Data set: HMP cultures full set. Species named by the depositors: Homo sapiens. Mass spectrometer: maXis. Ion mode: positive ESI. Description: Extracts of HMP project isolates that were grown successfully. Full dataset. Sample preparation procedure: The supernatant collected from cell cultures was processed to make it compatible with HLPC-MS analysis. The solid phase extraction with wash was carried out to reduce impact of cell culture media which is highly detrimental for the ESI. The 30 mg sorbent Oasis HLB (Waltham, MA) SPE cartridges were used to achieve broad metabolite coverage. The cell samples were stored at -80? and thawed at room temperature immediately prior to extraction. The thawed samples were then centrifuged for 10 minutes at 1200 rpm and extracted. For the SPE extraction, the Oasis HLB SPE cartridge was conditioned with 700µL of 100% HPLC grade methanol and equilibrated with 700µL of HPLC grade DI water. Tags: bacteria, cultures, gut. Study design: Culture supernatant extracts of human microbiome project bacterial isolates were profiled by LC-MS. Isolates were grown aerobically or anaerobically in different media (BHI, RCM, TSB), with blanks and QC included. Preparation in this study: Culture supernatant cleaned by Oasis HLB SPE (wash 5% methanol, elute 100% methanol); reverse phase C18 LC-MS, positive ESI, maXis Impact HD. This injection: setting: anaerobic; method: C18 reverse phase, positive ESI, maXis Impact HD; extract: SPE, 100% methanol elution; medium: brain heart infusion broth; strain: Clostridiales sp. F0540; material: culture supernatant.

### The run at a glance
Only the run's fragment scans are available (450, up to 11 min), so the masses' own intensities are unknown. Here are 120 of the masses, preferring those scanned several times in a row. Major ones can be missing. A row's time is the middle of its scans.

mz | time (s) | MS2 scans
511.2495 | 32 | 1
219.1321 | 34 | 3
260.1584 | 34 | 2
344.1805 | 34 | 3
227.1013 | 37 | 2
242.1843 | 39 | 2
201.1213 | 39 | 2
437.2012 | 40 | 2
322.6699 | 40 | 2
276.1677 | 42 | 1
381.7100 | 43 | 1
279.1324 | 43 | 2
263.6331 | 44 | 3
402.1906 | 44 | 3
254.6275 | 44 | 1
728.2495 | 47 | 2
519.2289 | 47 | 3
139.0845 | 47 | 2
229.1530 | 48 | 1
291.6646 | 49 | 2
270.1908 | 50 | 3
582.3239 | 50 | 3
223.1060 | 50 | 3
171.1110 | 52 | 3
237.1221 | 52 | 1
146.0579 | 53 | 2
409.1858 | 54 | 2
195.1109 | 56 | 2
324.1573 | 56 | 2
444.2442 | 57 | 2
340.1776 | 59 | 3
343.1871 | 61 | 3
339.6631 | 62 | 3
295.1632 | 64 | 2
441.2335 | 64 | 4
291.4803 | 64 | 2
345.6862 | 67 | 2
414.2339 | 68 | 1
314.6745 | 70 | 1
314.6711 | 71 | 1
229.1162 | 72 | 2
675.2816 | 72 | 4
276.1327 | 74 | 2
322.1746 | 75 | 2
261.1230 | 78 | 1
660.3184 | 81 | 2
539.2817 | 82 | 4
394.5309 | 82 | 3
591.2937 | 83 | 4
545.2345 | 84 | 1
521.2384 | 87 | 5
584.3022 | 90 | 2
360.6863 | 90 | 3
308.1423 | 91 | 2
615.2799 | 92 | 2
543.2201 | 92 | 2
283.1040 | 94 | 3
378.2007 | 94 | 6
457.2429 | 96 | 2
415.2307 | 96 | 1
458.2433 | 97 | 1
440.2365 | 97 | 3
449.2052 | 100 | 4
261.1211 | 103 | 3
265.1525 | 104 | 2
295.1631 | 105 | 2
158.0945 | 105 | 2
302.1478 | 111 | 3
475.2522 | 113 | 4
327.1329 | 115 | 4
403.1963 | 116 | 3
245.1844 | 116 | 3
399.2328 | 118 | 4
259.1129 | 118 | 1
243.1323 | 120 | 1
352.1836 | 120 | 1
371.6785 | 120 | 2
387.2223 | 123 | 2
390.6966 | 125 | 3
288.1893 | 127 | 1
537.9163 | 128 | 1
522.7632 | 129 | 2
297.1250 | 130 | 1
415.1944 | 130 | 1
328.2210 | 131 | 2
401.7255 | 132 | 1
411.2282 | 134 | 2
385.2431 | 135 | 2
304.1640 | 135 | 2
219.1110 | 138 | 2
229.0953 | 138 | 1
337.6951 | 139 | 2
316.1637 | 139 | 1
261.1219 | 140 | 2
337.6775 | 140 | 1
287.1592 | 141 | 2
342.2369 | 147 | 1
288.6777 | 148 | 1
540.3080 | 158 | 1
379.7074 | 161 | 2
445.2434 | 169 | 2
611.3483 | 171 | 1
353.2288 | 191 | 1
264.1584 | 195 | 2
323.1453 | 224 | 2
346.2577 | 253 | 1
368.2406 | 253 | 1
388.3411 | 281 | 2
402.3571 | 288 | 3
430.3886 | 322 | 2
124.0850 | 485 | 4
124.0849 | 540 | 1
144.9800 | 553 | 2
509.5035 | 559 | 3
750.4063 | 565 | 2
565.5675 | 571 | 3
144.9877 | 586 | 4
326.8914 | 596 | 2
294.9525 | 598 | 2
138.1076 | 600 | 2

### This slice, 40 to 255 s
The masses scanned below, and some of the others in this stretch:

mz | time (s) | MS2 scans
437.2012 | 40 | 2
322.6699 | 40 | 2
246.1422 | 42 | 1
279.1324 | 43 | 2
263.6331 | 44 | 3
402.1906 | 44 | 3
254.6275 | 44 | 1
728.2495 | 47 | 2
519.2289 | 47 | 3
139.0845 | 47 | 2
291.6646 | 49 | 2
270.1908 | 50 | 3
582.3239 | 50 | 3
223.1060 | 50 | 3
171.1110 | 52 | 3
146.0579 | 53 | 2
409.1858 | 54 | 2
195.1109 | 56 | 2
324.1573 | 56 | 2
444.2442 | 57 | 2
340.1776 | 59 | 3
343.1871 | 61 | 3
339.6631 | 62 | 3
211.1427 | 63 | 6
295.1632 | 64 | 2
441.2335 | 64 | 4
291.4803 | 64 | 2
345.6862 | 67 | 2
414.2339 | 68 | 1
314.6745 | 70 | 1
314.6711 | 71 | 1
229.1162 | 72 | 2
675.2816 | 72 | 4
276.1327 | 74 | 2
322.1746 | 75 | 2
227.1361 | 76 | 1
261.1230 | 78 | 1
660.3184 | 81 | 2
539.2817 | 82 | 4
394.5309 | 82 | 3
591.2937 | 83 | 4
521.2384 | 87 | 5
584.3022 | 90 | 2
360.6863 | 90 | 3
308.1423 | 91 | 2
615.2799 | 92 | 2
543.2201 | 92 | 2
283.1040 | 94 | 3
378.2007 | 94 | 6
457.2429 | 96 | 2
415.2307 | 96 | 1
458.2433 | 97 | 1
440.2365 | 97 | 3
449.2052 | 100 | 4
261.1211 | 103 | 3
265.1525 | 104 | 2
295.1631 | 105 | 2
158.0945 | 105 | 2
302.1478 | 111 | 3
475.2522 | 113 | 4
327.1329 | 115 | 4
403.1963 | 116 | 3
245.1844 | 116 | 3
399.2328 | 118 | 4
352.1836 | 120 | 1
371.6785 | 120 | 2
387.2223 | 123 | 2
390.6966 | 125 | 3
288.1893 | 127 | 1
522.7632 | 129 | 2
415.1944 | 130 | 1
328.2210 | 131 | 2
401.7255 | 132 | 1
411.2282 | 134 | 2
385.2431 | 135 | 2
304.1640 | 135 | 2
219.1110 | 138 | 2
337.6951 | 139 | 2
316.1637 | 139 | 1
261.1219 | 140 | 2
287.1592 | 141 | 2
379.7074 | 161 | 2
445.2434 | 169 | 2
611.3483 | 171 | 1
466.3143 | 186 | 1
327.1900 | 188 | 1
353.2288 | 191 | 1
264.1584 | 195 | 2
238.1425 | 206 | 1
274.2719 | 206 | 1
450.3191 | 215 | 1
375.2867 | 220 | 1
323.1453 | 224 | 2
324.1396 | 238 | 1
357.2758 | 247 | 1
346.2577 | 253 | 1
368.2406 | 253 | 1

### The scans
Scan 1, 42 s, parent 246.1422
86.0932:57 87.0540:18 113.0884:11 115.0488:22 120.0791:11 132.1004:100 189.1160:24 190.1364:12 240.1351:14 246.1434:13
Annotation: Fragments with one fitting formula: 115.0488 C4H7N2O2+, 87.0540 C3H7N2O+.

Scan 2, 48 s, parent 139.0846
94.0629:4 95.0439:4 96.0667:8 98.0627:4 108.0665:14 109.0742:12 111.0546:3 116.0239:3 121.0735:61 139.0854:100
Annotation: Neutral losses: H2O to 121.0735, CH2O to 109.0742. Fragments with one fitting formula: 111.0546 C5H7N2O+.

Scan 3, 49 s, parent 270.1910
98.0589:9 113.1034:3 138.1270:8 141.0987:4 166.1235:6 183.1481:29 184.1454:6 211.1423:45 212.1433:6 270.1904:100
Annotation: Tentatively cyclo(L-Leu-Arg), CC(C)CC1NC(=O)C(CCCNC(=N)N)NC1=O or a related isomer (C12H23N5O2, [M+H]+). Estimated probability 0.59. Class: Carboxylic acids and derivatives.
Peaks: 270.1904 precursor | 183.1481 C10H19N2O+ (loss of C2H5N3O) | 138.1270 C9H16N+ | 98.0589 C5H8NO+

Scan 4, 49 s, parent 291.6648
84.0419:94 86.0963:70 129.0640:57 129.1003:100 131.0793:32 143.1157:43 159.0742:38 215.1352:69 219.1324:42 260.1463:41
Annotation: Fragments with one fitting formula: 86.0963 C5H12N+.

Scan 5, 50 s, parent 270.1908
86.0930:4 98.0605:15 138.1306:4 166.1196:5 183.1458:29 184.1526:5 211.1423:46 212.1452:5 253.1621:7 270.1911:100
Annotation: Likely formula C12H23N5O2 ([M+H]+, ion C12H24N5O2+). Estimated probability 0.89. Class: Carboxylic acids and derivatives. This scan alone may not settle the call.
Peaks: 270.1911 precursor | 166.1196 C8H14N4+• | 98.0605 C5H8NO+
Possible structures for C12H23N5O2 [M+H]+ (probability): cyclo(L-Leu-Arg), CC(C)CC1NC(=O)C(CCCNC(=N)N)NC1=O 0.28 | CCC(C)C1NC(=O)C(CCCNC(=N)N)NC1=O (in silico) 0.05 | not listed 0.67

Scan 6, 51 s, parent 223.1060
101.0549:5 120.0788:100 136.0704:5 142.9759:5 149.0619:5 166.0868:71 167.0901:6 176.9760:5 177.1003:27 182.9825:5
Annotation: [M+H]+ of C11H14N2O3; probably Glycyl-phenylalanine, NCC(=O)NC(Cc1ccccc1)C(=O)O or a near isomer. Estimated probability 0.82. Class: Carboxylic acids and derivatives. This scan alone may not settle the call.
Peaks: 166.0868 C9H12NO2+ (loss of C2H3NO)

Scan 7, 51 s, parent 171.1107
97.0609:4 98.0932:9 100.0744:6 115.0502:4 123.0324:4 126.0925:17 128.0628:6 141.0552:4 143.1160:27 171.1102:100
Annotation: Neutral losses: CO to 143.1160.

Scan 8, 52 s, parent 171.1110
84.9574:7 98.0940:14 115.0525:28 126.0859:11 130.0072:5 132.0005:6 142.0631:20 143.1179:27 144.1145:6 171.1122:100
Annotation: No annotation.

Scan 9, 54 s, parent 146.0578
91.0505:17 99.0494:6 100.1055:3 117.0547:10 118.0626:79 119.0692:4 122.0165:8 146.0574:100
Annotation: Ion formula probably C7H9NNaO+. This scan alone may not settle the call. Estimated probability 0.84.
Peaks: 146.0574 precursor | 118.0626 C6H9NNa+ (loss of CO)
Possible structures for C7H9NO [M+Na]+ (probability): 4-(Methylamino)phenol, CNc1ccc(O)cc1 0.10 | not listed 0.90

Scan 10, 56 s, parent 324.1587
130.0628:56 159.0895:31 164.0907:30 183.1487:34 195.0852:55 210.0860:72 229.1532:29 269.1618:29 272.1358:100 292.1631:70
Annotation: Ion formula probably C20H22NO3+. This scan alone may not settle the call. Much of the strong signal is not assigned to this ion.

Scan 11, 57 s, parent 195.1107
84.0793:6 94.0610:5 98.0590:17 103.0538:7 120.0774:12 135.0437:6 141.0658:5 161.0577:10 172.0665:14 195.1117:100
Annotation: Possibly a dimer of the ion at 98.0590. Fragments with one fitting formula: 103.0538 C8H7+, 84.0793 C5H10N+.

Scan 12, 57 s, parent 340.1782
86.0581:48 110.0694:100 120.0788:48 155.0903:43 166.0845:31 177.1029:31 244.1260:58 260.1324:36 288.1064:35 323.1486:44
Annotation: Ion formula probably C18H22N5O2+. This scan alone may not settle the call. Much of the strong signal is not assigned to this ion.

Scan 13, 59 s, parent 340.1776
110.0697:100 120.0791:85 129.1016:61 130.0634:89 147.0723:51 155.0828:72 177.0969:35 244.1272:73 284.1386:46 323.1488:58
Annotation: Ion formula probably C18H22N5O2+. This scan alone may not settle the call. Much of the strong signal is not assigned to this ion.

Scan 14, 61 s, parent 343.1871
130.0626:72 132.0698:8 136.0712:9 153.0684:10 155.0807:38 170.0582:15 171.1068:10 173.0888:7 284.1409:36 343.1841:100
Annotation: Ion formula probably C17H23N6O2+. This scan alone may not settle the call.

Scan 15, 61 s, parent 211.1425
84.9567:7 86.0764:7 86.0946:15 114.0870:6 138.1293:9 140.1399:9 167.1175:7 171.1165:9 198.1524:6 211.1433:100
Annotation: Composition C11H19N2O2+; not identified further. This scan alone may not settle the call.

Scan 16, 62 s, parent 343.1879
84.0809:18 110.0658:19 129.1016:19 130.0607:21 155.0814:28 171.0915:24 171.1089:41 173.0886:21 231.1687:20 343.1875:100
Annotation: Composition C17H23N6O2+; not identified further. This scan alone may not settle the call.

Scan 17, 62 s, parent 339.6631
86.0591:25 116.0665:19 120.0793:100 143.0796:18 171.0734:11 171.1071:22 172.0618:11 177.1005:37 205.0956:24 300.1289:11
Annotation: Fragments with one fitting formula: 86.0591 C4H8NO+.

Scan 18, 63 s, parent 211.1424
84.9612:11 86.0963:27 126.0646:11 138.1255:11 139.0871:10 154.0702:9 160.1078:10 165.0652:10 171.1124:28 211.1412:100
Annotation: Fragments with one fitting formula: 139.0871 C7H11N2O+, 86.0963 C5H12N+.

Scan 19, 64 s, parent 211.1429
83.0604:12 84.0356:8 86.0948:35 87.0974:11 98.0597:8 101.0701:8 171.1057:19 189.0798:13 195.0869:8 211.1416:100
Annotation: Composition C11H19N2O2+; not identified further. This scan alone may not settle the call.

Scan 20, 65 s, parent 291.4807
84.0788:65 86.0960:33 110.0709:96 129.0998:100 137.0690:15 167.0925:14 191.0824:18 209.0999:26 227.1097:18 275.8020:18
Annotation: Fragments with one fitting formula: 86.0960 C5H12N+.

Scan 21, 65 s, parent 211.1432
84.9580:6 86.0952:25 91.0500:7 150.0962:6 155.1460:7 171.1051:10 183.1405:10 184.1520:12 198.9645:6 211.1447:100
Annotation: Composition C11H19N2O2+; not identified further. This scan alone may not settle the call.

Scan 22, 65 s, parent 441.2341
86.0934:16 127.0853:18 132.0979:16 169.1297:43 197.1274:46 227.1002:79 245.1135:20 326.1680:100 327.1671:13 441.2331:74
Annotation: Ion formula probably C20H33N4O7+. Estimated probability 0.53.
Peaks: 441.2331 precursor | 326.1680 C15H24N3O5+ | 245.1135 C10H17N2O5+ | 197.1274 C10H17N2O2+ | 127.0853 C6H11N2O+

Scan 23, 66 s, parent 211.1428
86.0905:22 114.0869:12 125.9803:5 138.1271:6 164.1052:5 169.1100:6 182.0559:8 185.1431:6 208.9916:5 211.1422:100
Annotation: Composition C11H19N2O2+; not identified further. This scan alone may not settle the call.

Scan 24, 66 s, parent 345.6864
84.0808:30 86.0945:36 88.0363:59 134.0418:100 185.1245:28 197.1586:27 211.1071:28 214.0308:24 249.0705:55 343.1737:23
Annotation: Fragments with one fitting formula: 84.0808 C5H10N+.

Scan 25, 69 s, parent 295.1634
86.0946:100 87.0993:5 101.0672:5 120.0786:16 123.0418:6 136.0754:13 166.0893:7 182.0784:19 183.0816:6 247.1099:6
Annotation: Composition C15H23N2O4+; not identified further. This scan alone may not settle the call. Much of the strong signal is not assigned to this ion.

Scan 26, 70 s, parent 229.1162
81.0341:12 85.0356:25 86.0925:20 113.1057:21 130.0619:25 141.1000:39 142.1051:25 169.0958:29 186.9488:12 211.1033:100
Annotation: Ion formula probably C10H17N2O4+. This scan alone may not settle the call.

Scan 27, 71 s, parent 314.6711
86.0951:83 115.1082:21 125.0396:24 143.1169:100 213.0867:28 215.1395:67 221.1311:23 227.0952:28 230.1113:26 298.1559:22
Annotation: Fragments with one fitting formula: 86.0951 C5H12N+.

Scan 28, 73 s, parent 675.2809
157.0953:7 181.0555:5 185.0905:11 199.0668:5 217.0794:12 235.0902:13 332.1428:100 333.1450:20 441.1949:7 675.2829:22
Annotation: Likely formula C27H42N6O14 ([M+H]+, ion C27H43N6O14+). Estimated probability 0.89. Class: Polypeptides. This scan alone may not settle the call.
Peaks: 675.2829 precursor | 217.0794 C6H11N5O4+• | 185.0905 C8H13N2O3+
Possible structures for C27H42N6O14 [M+H]+ (probability): CC(C)C(NC(=O)C(CC(=O)O)NC(=O)C(N)CCC(=O)O)C(=O)N1CCCC1C(=O)NC(CO)C(=O)NC(CCC(=O)O)C(=O)O (in silico) 0.09 | CC(C)C(NC(=O)C(CCC(=O)O)NC(=O)C(N)CC(=O)O)C(=O)N1CCCC1C(=O)NC(CO)C(=O)NC(CCC(=O)O)C(=O)O (in silico) 0.03 | not listed 0.88

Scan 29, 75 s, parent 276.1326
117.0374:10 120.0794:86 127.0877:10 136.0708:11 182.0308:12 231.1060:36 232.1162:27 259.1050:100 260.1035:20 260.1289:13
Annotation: Likely formula C14H17N3O3 ([M+H]+, ion C14H18N3O3+). This scan alone may not settle the call. Estimated probability 0.78.
Peaks: 260.1035 C13H14N3O3+ (loss of CH4) | 259.1050 C14H15N2O3+ (loss of NH3) | 136.0708 C3H10N3O3+

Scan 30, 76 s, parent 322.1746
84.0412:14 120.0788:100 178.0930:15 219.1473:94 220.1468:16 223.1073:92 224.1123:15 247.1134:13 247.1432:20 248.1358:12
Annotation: Ion formula probably C16H24N3O4+. Estimated probability 0.58.
Peaks: 247.1432 C14H19N2O2+ (loss of C2H5NO2) | 223.1073 C11H15N2O3+ (loss of C5H9NO) | 220.1468 C14H20O2+• | 219.1473 C13H19N2O+
Possible structures for C16H23N3O4 [M+H]+ (probability): Val-Phe-Gly, CC(C)C(N)C(=O)NC(Cc1ccccc1)C(=O)NCC(=O)O 0.16 | Phe-Val-Gly, CC(C)C(NC(=O)C(N)Cc1ccccc1)C(=O)NCC(=O)O 0.11 | CCCC(N)C(=O)NC(Cc1ccccc1)C(=O)NCC(=O)O (in silico) 0.06 | not listed 0.67

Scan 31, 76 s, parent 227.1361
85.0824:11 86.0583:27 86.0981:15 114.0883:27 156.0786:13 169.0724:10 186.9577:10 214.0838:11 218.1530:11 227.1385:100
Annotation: Not annotated.

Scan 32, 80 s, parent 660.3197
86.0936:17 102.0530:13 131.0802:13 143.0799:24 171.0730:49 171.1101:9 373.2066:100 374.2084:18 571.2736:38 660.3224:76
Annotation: Ion formula probably C27H46N7O12+. Estimated probability 0.52.
Peaks: 660.3224 precursor | 131.0802 C5H11N2O2+

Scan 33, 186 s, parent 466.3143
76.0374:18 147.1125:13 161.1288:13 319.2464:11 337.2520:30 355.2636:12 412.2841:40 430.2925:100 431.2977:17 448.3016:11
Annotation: Tentatively glycohyocholic acid, CC(CCC(=O)NCC(=O)O)C1CCC2C3C(O)C(O)C4CC(O)CCC4(C)C3CCC12C or a related isomer (C26H43NO6, [M+H]+). Estimated probability 0.55. Class: Steroids and steroid derivatives.
Peaks: 448.3016 C26H42NO5+ (loss of H2O) | 430.2925 C26H40NO4+ (loss of 2 H2O) | 412.2841 C26H38NO3+ (loss of 3 H2O) | 355.2636 C24H35O2+ | 337.2520 C24H33O+ | 319.2464 C17H35O5+

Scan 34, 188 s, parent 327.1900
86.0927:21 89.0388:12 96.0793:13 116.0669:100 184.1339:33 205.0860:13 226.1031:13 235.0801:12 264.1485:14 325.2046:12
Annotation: Ion formula probably C16H27N2O5+. This scan alone may not settle the call.

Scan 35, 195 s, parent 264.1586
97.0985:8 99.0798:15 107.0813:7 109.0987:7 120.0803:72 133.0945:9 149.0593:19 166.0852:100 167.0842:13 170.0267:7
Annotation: Tentatively Phe-C6:0, CCCCCC(=O)NC(Cc1ccccc1)C(=O)O (C15H21NO3, [M+H]+). Estimated probability 0.63. Class: Carboxylic acids and derivatives.
Peaks: 167.0842 C13H11+ | 166.0852 C9H12NO2+ (loss of C6H10O) | 149.0593 C9H9O2+ | 99.0798 C6H11O+
Possible structures for C15H21NO3 [M+H]+ (probability): Phe-C6:0, CCCCCC(=O)NC(Cc1ccccc1)C(=O)O 0.63 | 2-(4-methylpentanoylamino)-3-phenylpropanoic acid, CC(C)CCC(=O)NC(Cc1ccccc1)C(=O)O 0.07 | not listed 0.30

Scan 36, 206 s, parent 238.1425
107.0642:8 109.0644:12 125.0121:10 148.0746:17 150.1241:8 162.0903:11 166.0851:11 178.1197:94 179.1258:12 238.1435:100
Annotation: Composition C13H20NO3+; not identified further. This scan alone may not settle the call.

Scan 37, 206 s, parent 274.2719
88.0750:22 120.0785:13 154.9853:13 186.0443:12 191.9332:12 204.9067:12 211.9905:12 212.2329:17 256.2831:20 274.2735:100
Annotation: Ion formula probably C16H36NO2+. This scan alone may not settle the call. Much of the strong signal is not assigned to this ion.

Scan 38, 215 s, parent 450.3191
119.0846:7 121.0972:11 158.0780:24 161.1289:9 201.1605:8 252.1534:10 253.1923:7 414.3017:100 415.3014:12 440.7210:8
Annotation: Tentatively glycodeoxycholic acid, CC(CCC(=O)NCC(=O)O)C1CCC2C3CCC4CC(O)CCC4(C)C3CC(O)C12C or a related isomer (C26H43NO5, [M+H]+). Estimated probability 0.56. Class: Steroids and steroid derivatives.
Peaks: 414.3017 C26H40NO3+ (loss of 2 H2O) | 119.0846 C9H11+
Possible structures for C26H43NO5 [M+H]+ (probability): glycodeoxycholic acid, CC(CCC(=O)NCC(=O)O)C1CCC2C3CCC4CC(O)CCC4(C)C3CC(O)C12C 0.47 | not listed 0.53

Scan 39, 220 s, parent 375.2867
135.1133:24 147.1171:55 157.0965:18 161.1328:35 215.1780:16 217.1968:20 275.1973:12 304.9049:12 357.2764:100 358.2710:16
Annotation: Neutral losses: H2O to 357.2764. Fragments with one fitting formula: 161.1328 C12H17+, 147.1171 C11H15+. Tentative formulas, best first: C19H39N2O5+ 0.28; C22H40NaO3+ 0.13.

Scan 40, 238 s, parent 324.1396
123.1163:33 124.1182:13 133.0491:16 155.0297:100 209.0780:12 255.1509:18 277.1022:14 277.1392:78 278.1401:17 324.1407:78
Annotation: Composition C14H23NNaO6+; not identified further. This scan alone may not settle the call.

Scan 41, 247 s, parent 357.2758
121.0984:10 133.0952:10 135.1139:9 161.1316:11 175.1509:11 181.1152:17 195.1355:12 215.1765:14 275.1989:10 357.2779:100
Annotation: Composition C24H37O2+; not identified further. This scan alone may not settle the call.

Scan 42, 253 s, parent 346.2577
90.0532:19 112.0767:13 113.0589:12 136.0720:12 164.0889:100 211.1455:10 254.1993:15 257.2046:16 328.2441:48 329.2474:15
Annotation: Ion formula probably C18H36NO5+. Much of the strong signal is not assigned to this ion.

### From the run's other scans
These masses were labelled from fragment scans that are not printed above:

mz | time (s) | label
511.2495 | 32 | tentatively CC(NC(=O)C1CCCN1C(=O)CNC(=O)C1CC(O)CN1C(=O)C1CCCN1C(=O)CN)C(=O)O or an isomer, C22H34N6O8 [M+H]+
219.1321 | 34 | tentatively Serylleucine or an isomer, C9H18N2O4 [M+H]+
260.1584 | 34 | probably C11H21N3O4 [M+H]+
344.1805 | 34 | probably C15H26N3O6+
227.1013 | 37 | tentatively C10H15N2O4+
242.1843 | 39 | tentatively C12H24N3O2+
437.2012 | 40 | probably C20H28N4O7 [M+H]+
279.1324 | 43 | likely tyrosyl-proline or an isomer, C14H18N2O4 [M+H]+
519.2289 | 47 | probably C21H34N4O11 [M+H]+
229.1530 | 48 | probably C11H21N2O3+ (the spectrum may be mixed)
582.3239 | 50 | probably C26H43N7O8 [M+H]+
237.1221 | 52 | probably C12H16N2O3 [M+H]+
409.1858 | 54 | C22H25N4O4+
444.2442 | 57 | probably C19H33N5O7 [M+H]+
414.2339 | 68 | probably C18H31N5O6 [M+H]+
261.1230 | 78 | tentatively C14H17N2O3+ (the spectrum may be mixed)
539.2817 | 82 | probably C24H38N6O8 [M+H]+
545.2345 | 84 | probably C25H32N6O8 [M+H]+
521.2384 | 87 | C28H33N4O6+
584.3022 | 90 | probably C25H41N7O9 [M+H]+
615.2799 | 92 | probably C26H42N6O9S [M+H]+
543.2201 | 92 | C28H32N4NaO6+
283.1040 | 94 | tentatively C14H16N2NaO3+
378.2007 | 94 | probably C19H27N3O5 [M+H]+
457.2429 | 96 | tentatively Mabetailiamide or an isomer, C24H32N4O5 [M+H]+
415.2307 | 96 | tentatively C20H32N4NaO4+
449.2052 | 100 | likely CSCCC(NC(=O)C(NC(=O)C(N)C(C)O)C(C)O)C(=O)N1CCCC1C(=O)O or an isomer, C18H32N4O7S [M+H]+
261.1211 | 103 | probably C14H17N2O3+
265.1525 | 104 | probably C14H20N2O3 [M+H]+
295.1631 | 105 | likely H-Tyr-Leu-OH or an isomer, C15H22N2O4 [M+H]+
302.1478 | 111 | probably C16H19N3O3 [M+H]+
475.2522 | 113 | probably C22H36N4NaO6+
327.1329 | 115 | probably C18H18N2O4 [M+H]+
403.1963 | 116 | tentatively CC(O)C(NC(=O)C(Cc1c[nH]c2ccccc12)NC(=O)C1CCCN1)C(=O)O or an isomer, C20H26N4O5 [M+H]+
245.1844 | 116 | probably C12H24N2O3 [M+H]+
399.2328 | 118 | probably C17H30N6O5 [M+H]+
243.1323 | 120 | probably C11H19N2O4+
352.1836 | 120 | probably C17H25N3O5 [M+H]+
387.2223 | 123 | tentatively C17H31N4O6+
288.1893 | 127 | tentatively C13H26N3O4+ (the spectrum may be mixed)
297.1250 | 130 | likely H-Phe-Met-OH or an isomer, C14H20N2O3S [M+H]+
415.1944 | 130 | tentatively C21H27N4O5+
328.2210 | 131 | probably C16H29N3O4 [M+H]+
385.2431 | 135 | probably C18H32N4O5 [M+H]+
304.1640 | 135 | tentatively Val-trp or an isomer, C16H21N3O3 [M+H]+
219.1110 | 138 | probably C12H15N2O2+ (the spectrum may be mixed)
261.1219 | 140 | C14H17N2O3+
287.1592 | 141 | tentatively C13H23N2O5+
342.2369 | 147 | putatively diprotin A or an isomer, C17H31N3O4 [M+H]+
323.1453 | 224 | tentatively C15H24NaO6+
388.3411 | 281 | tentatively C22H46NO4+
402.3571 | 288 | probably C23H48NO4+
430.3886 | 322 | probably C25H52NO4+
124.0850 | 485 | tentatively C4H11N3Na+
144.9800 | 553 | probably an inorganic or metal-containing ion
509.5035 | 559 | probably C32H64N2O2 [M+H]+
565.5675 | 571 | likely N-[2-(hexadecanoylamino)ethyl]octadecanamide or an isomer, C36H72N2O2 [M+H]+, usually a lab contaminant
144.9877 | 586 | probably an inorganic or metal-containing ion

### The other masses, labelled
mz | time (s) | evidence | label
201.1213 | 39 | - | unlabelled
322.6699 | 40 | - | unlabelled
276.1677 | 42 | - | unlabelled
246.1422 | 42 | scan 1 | unlabelled
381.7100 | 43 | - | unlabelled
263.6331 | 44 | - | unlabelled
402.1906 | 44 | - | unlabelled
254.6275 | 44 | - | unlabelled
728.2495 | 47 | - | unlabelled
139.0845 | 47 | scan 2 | unlabelled
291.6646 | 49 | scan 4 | unlabelled
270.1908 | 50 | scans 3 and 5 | tentatively cyclo(L-Leu-Arg) or an isomer, C12H23N5O2 [M+H]+
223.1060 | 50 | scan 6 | likely Glycyl-phenylalanine or an isomer, C11H14N2O3 [M+H]+
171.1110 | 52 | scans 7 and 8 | unlabelled
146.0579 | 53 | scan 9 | tentatively C7H9NNaO+
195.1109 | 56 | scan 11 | unlabelled
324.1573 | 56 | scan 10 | tentatively C20H22NO3+ (the spectrum may be mixed)
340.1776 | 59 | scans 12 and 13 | tentatively C18H22N5O2+ (the spectrum may be mixed)
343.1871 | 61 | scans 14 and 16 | tentatively C17H23N6O2+
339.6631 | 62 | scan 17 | unlabelled
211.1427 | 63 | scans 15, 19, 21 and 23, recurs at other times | probably C11H19N2O2+ (perhaps background, or a peak's tail)
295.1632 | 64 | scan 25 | probably C15H23N2O4+ (the spectrum may be mixed)
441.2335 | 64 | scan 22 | tentatively C20H33N4O7+
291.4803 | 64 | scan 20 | unlabelled
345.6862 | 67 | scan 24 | unlabelled
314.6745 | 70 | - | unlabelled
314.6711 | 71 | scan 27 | unlabelled
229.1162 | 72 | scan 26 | tentatively C10H17N2O4+
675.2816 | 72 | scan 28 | probably C27H42N6O14 [M+H]+
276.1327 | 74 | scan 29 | probably C14H17N3O3 [M+H]+
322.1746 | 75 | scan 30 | tentatively C16H24N3O4+
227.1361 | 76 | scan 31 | unlabelled
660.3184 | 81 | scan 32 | tentatively C27H46N7O12+
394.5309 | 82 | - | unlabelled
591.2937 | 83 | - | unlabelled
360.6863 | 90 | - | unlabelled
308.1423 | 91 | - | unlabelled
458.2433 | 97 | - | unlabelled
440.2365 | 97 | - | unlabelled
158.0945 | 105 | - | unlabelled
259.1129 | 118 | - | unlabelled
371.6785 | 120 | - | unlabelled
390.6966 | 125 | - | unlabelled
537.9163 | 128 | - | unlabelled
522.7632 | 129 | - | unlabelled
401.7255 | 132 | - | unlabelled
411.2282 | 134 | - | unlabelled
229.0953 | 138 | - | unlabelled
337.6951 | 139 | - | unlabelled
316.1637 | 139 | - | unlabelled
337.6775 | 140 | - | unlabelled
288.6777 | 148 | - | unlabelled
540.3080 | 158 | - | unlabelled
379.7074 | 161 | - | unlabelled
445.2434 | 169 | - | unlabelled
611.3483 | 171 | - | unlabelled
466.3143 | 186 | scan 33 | tentatively glycohyocholic acid or an isomer, C26H43NO6 [M+H]+
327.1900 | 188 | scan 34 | tentatively C16H27N2O5+
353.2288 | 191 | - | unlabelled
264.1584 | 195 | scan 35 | tentatively Phe-C6:0, C15H21NO3 [M+H]+
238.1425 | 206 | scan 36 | probably C13H20NO3+
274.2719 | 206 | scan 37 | tentatively C16H36NO2+ (the spectrum may be mixed)
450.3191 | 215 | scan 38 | tentatively glycodeoxycholic acid or an isomer, C26H43NO5 [M+H]+
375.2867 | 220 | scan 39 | unlabelled
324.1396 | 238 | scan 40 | probably C14H23NNaO6+
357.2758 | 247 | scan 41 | probably C24H37O2+
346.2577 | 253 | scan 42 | tentatively C18H36NO5+ (the spectrum may be mixed)
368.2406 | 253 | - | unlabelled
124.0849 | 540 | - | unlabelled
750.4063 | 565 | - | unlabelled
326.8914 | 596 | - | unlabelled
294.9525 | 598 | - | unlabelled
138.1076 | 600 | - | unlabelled